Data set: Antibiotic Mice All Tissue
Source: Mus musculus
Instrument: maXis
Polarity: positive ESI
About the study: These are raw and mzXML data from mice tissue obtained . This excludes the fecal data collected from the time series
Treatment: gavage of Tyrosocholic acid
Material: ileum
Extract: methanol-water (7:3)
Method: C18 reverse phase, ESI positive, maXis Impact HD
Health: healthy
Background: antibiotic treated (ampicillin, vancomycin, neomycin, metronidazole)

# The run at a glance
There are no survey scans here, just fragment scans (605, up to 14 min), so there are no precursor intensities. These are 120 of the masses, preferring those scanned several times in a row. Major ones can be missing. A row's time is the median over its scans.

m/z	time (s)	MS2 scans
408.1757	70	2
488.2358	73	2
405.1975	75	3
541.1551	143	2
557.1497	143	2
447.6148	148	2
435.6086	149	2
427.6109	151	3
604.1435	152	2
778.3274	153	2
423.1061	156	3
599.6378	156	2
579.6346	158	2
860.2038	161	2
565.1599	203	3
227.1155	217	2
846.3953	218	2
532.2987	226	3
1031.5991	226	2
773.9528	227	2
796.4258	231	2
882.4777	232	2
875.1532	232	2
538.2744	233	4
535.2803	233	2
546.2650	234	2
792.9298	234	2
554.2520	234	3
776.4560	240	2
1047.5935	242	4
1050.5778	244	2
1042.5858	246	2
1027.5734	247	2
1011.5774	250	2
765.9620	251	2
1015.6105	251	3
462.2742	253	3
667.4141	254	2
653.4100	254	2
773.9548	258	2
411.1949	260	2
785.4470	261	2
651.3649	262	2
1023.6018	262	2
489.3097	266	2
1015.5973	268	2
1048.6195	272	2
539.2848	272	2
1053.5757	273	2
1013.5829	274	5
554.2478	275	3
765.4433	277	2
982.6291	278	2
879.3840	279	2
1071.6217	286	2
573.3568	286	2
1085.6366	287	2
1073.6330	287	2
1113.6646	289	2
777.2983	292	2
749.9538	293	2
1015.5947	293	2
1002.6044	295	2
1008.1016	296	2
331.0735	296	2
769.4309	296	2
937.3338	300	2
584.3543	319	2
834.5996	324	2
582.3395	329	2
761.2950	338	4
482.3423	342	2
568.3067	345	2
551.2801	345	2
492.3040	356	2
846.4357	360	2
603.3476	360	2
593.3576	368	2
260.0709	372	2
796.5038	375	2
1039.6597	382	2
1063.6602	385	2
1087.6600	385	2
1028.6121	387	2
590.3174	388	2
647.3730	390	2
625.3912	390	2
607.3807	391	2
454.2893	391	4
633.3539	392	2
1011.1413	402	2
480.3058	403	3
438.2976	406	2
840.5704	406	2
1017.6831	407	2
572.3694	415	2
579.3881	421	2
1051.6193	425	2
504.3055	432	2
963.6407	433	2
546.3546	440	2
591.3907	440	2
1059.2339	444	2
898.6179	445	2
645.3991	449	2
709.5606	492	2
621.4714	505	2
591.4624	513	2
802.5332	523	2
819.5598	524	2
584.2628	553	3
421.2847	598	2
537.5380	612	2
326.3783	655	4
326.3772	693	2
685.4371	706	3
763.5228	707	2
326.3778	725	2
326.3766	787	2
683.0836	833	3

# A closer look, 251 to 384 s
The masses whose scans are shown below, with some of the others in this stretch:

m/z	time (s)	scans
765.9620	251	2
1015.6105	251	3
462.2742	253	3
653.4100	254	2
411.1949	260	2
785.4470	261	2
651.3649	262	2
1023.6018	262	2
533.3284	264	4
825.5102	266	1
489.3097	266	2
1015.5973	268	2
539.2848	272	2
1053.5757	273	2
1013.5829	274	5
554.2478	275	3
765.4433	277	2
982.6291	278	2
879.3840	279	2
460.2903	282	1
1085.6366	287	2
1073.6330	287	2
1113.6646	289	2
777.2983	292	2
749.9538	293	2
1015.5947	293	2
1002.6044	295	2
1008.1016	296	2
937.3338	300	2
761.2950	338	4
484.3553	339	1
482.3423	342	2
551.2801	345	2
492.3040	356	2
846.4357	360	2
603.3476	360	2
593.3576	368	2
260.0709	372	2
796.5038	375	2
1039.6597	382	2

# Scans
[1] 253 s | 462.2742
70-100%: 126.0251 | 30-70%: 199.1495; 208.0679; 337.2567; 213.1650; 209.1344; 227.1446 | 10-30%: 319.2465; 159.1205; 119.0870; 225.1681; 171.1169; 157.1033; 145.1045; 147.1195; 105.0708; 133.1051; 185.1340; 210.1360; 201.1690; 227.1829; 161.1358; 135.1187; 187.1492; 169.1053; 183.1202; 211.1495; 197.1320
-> Tentative composition C26H40NO4S+.
Peaks:
105.0708: C8H9+
119.0870: C9H11+
133.1051: C7H17S+
135.1187: C10H15+
145.1045: C8H17S+
147.1195: C8H19S+
157.1033: C9H17S+
159.1205: C9H19S+
161.1358: C9H21S+
169.1053: C10H17S+
171.1169: C13H15+
183.1202: C11H19S+
187.1492: C14H19+
197.1320: C15H17+
201.1690: C12H25S+
225.1681: C14H25S+
227.1829: C14H27S+
319.2465: C21H35S+
337.2567: C21H37OS+

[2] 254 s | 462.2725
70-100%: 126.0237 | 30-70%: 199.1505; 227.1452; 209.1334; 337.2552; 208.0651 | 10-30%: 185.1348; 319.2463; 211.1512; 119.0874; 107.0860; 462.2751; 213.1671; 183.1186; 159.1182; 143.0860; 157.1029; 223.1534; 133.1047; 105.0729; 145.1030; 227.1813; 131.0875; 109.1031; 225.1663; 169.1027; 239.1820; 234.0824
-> Tentative composition C26H40NO4S+.
Peaks:
105.0729: C5H13S+
107.0860: C8H11+
109.1031: C8H13+
126.0237: C2H8NO3S+
131.0875: C7H15S+
133.1047: C7H17S+
143.0860: C11H11+
159.1182: C12H15+
185.1348: C11H21S+
208.0651: C7H14NO4S+
211.1512: C13H23S+
213.1671: C13H25S+
223.1534: C14H23S+
319.2463: C21H35S+

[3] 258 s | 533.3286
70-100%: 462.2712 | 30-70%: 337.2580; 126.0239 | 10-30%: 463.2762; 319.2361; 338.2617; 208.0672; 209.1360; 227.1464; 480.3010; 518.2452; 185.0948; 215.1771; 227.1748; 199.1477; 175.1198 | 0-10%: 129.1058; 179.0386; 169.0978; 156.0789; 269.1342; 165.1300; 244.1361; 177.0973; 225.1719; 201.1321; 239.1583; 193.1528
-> C26H49N2O7S+; most likely C26H45NO7S as [M+NH4]+. No structure assigned.
Peaks:
156.0789: C11H10N+
169.0978: C8H13N2O2+
179.0386: C6H11O4S+
185.0948: C13H13O+
193.1528: C8H21N2O3+
199.1477: C15H19+
201.1321: C11H21OS+
227.1464: C13H23OS+
227.1748: C12H23N2O2+
319.2361: C19H31N2O2+
462.2712: C26H40NO4S+
480.3010: C23H46NO7S+ loss of C3H3N
Chance of each structure for C26H45NO7S [M+NH4]+:
CC(CCC(=O)NCCS(=O)(=O)O)C1CCC2C3(O)CCC4CC(O)CCC4(C)C3CC(O)C12C 5%
CC(CCC(=O)NCCS(=O)(=O)O)C1CCC2C3CC(O)C4CC(O)CCC4(C)C3CC(O)C12C 4%
CC(CC(=O)NCCS(=O)(=O)O)CC1CCC2C3C(O)CC4CC(O)CCC4(C)C3CC(O)C12C 4%
not listed 87%

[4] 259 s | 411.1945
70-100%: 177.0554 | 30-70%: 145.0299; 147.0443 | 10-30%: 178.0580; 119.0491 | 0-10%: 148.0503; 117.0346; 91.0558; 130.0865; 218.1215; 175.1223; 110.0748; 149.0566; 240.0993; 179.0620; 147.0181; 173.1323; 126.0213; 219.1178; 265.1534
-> [M+H]+ of C23H26N2O5; best candidate, uncertain: COc1cc(C=CC(=O)NCCCCNC(=O)C=Cc2ccc(O)cc2)ccc1O. This scan alone may not settle the call.
Peaks:
91.0558: C7H7+
117.0346: C8H5O+
119.0491: C8H7O+
130.0865: C6H12NO2+
145.0299: C9H5O2+
147.0443: C9H7O2+
149.0566: C4H9N2O4+
175.1223: C11H15N2+
177.0554: C10H9O3+
Chance of each structure for C23H26N2O5 [M+H]+:
COc1cc(C=CC(=O)NCCCCNC(=O)C=Cc2ccc(O)cc2)ccc1O 62%
not listed 38%

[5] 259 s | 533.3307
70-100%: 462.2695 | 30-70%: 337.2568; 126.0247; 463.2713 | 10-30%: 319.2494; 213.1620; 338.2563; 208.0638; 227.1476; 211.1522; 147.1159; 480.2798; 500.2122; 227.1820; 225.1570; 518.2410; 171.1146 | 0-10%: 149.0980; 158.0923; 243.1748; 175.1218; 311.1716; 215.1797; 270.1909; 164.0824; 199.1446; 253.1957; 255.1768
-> [M+NH4]+ of C26H45NO7S; probably Taurocholic acid, CC(CCC(=O)NCCS(=O)(=O)O)C1CCC2C3C(O)CC4CC(O)CCC4(C)C3CC(O)C12C or a near isomer.
Peaks:
147.1159: C11H15+
149.0980: C7H17OS+
171.1146: C8H15N2O2+
175.1218: C11H15N2+
199.1446: C10H19N2O2+
208.0638: C7H14NO4S+
211.1522: C13H23S+
215.1797: C16H23+
225.1570: C12H21N2O2+
227.1476: C13H23OS+
270.1909: C15H28NOS+
319.2494: C17H35O5+
462.2695: C26H40NO4S+
480.2798: C26H42NO5S+ loss of 2 H2O + NH3

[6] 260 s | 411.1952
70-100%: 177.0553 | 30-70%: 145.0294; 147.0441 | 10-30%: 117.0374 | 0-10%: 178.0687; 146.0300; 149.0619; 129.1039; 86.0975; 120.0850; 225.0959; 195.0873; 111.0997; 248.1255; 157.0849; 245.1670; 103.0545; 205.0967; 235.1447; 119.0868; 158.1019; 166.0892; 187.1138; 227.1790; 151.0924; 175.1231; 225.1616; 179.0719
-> [M+H]+ of C23H26N2O5; best candidate, uncertain: COc1cc(C=CC(=O)NCCCCNC(=O)C=Cc2ccc(O)cc2)ccc1O. This scan alone may not settle the call.
Peaks:
86.0975: C5H12N+
103.0545: C8H7+
129.1039: C6H13N2O+
145.0294: C9H5O2+
147.0441: C9H7O2+
157.0849: C8H13O3+
177.0553: C10H9O3+
245.1670: C15H21N2O+
248.1255: C14H18NO3+
Chance of each structure for C23H26N2O5 [M+H]+:
COc1cc(C=CC(=O)NCCCCNC(=O)C=Cc2ccc(O)cc2)ccc1O 68%
not listed 32%

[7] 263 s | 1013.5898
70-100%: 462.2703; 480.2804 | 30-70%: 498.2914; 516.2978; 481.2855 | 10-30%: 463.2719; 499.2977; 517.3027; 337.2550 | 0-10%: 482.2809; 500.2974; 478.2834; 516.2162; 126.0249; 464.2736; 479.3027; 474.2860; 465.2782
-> Tentative composition C52H89N2O13S2+. This ion alone may not settle the call.

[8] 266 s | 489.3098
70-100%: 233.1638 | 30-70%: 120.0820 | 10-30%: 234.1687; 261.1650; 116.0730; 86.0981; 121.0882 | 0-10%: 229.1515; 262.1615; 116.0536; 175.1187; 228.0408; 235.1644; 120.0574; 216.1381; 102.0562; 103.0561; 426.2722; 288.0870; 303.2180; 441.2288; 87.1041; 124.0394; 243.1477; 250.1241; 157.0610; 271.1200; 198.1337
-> Tentative composition C26H41N4O5+. This scan alone may not settle the call.
Peaks:
86.0981: C5H12N+
120.0820: C8H10N+
175.1187: C6H15N4O2+
216.1381: C14H18NO+
228.0408: C11H6N3O3+
233.1638: C14H21N2O+
235.1644: C10H23N2O4+
261.1650: C20H21+
262.1615: C19H20N+

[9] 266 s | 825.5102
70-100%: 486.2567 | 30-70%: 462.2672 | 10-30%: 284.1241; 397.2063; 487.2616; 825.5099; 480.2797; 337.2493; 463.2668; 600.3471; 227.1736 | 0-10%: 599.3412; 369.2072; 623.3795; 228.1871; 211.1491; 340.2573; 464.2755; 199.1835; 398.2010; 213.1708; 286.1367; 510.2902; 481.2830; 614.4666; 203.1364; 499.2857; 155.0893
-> Tentative composition C39H69N8O11+. This scan alone may not settle the call.
Peaks:
213.1708: C10H21N4O+
825.5099: C39H69N8O11+ (precursor)

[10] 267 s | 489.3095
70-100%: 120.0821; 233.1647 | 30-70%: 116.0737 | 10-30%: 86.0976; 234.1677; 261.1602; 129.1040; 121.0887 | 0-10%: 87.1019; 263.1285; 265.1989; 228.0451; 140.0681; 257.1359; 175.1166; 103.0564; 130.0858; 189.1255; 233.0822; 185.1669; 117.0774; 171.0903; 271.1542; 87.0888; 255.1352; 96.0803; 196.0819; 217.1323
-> Tentative composition C26H41N4O5+. This scan alone may not settle the call.
Peaks:
86.0976: C5H12N+
120.0821: C8H10N+
129.1040: C6H13N2O+
130.0858: C6H12NO2+
233.1647: C14H21N2O+
257.1359: C13H21O5+
261.1602: C15H21N2O2+
265.1989: C13H29O5+

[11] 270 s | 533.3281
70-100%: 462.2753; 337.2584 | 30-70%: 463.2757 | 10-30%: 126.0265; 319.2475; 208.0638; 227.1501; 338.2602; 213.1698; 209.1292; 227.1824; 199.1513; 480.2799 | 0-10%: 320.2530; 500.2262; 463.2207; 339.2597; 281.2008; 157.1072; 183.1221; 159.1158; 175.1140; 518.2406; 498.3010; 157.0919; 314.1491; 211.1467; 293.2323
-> [M+NH4]+ of C26H45NO7S; best candidate, uncertain: Taurocholic acid, CC(CCC(=O)NCCS(=O)(=O)O)C1CCC2C3C(O)CC4CC(O)CCC4(C)C3CC(O)C12C.
Peaks:
159.1158: C12H15+
175.1140: C9H19OS+
183.1221: C11H19S+
199.1513: C12H23S+
208.0638: C7H14NO4S+
209.1292: C11H17N2O2+
211.1467: C16H19+
227.1824: C14H27S+
281.2008: C19H25N2+
480.2799: C26H42NO5S+ loss of 2 H2O + NH3
Chance of each structure for C26H45NO7S [M+NH4]+:
Taurocholic acid, CC(CCC(=O)NCCS(=O)(=O)O)C1CCC2C3C(O)CC4CC(O)CCC4(C)C3CC(O)C12C 69%
CC(CCC(=O)NCCS(=O)(=O)O)C1CCC2C3(O)CCC4CC(O)CCC4(C)C3CC(O)C12C 9%
CC(CCC(=O)NCCS(=O)(=O)O)C1CCC2(O)C3C(O)CC4CC(O)CCC4(C)C3CCC12C 3%
CC1CC(O)CC2CC(O)C3C(CC(O)C4(C)C(C(C)CCC(=O)NCCS(=O)(=O)O)CCC34)C12 3%
not listed 16%

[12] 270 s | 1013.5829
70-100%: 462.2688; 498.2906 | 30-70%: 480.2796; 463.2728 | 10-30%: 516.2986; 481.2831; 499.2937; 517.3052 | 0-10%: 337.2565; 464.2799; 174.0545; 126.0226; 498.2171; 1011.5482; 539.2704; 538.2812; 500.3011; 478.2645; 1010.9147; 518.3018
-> Tentative composition C52H89N2O13S2+. This ion alone may not settle the call.
Peaks:
126.0226: C2H8NO3S+
174.0545: C10H8NO2+

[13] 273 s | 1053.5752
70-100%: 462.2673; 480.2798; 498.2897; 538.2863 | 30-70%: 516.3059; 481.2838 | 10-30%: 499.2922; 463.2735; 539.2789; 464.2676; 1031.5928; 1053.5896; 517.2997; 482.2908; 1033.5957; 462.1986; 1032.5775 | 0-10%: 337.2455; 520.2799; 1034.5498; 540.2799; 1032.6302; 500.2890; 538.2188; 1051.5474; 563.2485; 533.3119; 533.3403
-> The ion is C52H90N2NaO14S2+. This scan alone may not settle the call.

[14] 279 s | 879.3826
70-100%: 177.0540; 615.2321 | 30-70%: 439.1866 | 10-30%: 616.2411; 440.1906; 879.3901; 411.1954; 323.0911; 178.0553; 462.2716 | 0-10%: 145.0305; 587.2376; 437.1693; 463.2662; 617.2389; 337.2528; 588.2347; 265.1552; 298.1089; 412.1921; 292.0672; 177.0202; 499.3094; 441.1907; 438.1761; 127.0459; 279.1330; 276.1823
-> C48H55N4O12+; most likely C48H54N4O12 as [M+H]+. No structure assigned.
Peaks:
177.0540: C10H9O3+
265.1552: C14H21N2O3+
337.2528: C24H33O+
879.3901: C48H55N4O12+ (precursor)

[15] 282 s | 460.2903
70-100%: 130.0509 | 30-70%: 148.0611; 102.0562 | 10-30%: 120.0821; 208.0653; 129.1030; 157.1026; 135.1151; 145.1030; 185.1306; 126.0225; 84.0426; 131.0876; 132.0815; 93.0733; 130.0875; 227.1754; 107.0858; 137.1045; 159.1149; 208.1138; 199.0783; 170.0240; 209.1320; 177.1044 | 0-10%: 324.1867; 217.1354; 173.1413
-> C23H42NO8+; most likely C23H41NO8 as [M+H]+. No structure assigned. Likely class: Carboxylic acids and derivatives. This scan alone may not settle the call.
Peaks:
84.0426: C4H6NO+
102.0562: C4H8NO2+
107.0858: C8H11+
120.0821: C8H10N+
130.0509: C5H8NO3+
130.0875: C6H12NO2+
132.0815: C9H10N+
135.1151: C10H15+
145.1030: C11H13+
148.0611: C5H10NO4+
157.1026: C12H13+
185.1306: C14H17+
208.1138: C15H14N+
209.1320: C16H17+

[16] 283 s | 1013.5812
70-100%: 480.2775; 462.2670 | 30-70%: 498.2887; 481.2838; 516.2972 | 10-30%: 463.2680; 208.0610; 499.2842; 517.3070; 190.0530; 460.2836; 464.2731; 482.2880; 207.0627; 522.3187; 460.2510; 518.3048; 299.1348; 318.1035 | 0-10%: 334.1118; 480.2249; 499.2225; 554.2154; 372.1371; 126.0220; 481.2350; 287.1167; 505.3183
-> Tentative composition C52H89N2O13S2+. This ion alone may not settle the call.
Peaks:
126.0220: C2H8NO3S+
190.0530: C7H12NO3S+
208.0610: C10H10NO4+
372.1371: C27H18NO+

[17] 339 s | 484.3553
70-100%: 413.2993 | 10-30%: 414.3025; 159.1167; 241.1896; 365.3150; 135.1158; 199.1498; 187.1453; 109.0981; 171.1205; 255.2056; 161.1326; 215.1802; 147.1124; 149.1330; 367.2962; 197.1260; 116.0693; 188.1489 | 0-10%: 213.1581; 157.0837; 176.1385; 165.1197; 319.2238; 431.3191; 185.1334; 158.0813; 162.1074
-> Tentative composition C27H48NO6+. The selected precursor is its M+2 isotope peak.

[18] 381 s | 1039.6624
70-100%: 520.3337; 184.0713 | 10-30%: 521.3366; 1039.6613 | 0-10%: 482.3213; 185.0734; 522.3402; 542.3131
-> Tentative composition C52H101N2O14P2+. Much of the strong signal is not assigned to this ion.

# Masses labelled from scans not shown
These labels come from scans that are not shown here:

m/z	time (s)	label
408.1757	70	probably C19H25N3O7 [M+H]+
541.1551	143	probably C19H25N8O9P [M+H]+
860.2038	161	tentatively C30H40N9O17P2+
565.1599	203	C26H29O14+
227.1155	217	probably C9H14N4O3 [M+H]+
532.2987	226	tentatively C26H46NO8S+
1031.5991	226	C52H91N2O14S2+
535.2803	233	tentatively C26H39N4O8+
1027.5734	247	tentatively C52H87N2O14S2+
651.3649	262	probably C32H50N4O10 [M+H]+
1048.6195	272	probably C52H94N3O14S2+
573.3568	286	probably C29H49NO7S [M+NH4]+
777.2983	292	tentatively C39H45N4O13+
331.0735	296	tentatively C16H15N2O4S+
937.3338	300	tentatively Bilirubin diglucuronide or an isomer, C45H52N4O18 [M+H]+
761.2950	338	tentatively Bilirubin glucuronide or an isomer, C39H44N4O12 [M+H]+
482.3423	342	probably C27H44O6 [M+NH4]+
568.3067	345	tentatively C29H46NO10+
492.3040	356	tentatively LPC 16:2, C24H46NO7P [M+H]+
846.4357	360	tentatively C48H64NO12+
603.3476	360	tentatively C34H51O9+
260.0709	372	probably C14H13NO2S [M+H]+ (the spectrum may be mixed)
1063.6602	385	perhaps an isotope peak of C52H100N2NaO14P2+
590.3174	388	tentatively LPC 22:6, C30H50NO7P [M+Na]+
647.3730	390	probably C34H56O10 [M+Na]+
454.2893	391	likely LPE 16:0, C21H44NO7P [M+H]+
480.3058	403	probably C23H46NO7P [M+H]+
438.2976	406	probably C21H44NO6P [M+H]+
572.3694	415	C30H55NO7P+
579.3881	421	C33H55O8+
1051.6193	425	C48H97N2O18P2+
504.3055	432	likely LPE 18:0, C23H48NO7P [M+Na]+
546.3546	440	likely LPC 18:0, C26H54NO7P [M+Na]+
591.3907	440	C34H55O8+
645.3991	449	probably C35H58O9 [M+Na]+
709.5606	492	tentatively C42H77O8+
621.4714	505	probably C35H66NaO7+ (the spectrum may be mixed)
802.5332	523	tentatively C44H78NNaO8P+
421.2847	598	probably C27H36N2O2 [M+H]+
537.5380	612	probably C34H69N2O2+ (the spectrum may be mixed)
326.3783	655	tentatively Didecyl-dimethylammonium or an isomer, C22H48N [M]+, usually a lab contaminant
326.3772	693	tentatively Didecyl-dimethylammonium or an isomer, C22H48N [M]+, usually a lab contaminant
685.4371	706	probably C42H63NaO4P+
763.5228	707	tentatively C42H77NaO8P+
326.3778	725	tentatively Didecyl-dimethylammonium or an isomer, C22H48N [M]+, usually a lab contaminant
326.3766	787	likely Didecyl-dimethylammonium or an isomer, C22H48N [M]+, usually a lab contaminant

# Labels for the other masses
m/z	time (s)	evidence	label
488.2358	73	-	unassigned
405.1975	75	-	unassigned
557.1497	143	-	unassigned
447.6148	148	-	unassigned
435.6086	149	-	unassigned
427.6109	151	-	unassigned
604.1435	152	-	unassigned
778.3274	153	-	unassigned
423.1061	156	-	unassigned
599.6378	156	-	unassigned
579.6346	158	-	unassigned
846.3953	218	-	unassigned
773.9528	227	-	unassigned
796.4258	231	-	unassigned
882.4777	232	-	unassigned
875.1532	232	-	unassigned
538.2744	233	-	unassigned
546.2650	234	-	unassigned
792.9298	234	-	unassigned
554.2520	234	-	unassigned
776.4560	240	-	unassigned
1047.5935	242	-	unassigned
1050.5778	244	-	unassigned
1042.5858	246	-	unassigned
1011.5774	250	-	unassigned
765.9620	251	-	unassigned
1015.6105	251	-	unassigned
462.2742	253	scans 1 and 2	tentatively C26H40NO4S+
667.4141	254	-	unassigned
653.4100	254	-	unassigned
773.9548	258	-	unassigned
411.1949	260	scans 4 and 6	tentatively COc1cc(C=CC(=O)NCCCCNC(=O)C=Cc2ccc(O)cc2)ccc1O, C23H26N2O5 [M+H]+
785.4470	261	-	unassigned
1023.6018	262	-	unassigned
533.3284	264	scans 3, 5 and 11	likely Taurocholic acid or an isomer, C26H45NO7S [M+NH4]+
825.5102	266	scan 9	tentatively C39H69N8O11+
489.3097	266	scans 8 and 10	tentatively C26H41N4O5+
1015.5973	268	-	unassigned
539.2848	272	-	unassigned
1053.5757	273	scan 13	probably C52H90N2NaO14S2+
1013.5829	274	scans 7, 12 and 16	tentatively C52H89N2O13S2+
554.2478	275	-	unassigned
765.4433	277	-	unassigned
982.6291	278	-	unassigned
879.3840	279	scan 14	probably C48H54N4O12 [M+H]+
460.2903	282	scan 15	probably C23H41NO8 [M+H]+
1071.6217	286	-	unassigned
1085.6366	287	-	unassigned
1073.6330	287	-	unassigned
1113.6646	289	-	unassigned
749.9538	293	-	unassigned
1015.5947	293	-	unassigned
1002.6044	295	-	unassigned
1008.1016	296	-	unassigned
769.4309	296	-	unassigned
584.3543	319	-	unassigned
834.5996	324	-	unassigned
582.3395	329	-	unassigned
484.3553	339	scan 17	perhaps an isotope peak of C27H48NO6+
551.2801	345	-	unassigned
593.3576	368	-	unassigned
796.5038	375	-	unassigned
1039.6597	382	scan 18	tentatively C52H101N2O14P2+ (the spectrum may be mixed)
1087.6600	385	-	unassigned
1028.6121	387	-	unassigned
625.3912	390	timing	probably [M+H]+ of the molecule that gives 647.3730 (C34H56O10)
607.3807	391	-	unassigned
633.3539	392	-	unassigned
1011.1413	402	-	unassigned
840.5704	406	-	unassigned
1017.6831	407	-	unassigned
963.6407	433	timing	probably [2M+H]+ of the molecule that gives 504.3055 (likely LPE 18:0)
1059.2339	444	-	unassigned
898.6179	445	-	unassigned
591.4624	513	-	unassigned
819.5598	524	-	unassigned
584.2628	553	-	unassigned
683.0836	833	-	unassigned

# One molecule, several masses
- At 390 s, 2 masses probably come from one molecule, C34H56O10: 647.3730 [M+Na]+ and 625.3912 [M+H]+.
- At 432 s, 2 masses probably come from one molecule, likely LPE 18:0 (C23H48NO7P): 504.3055 [M+Na]+ and 963.6407 [2M+H]+.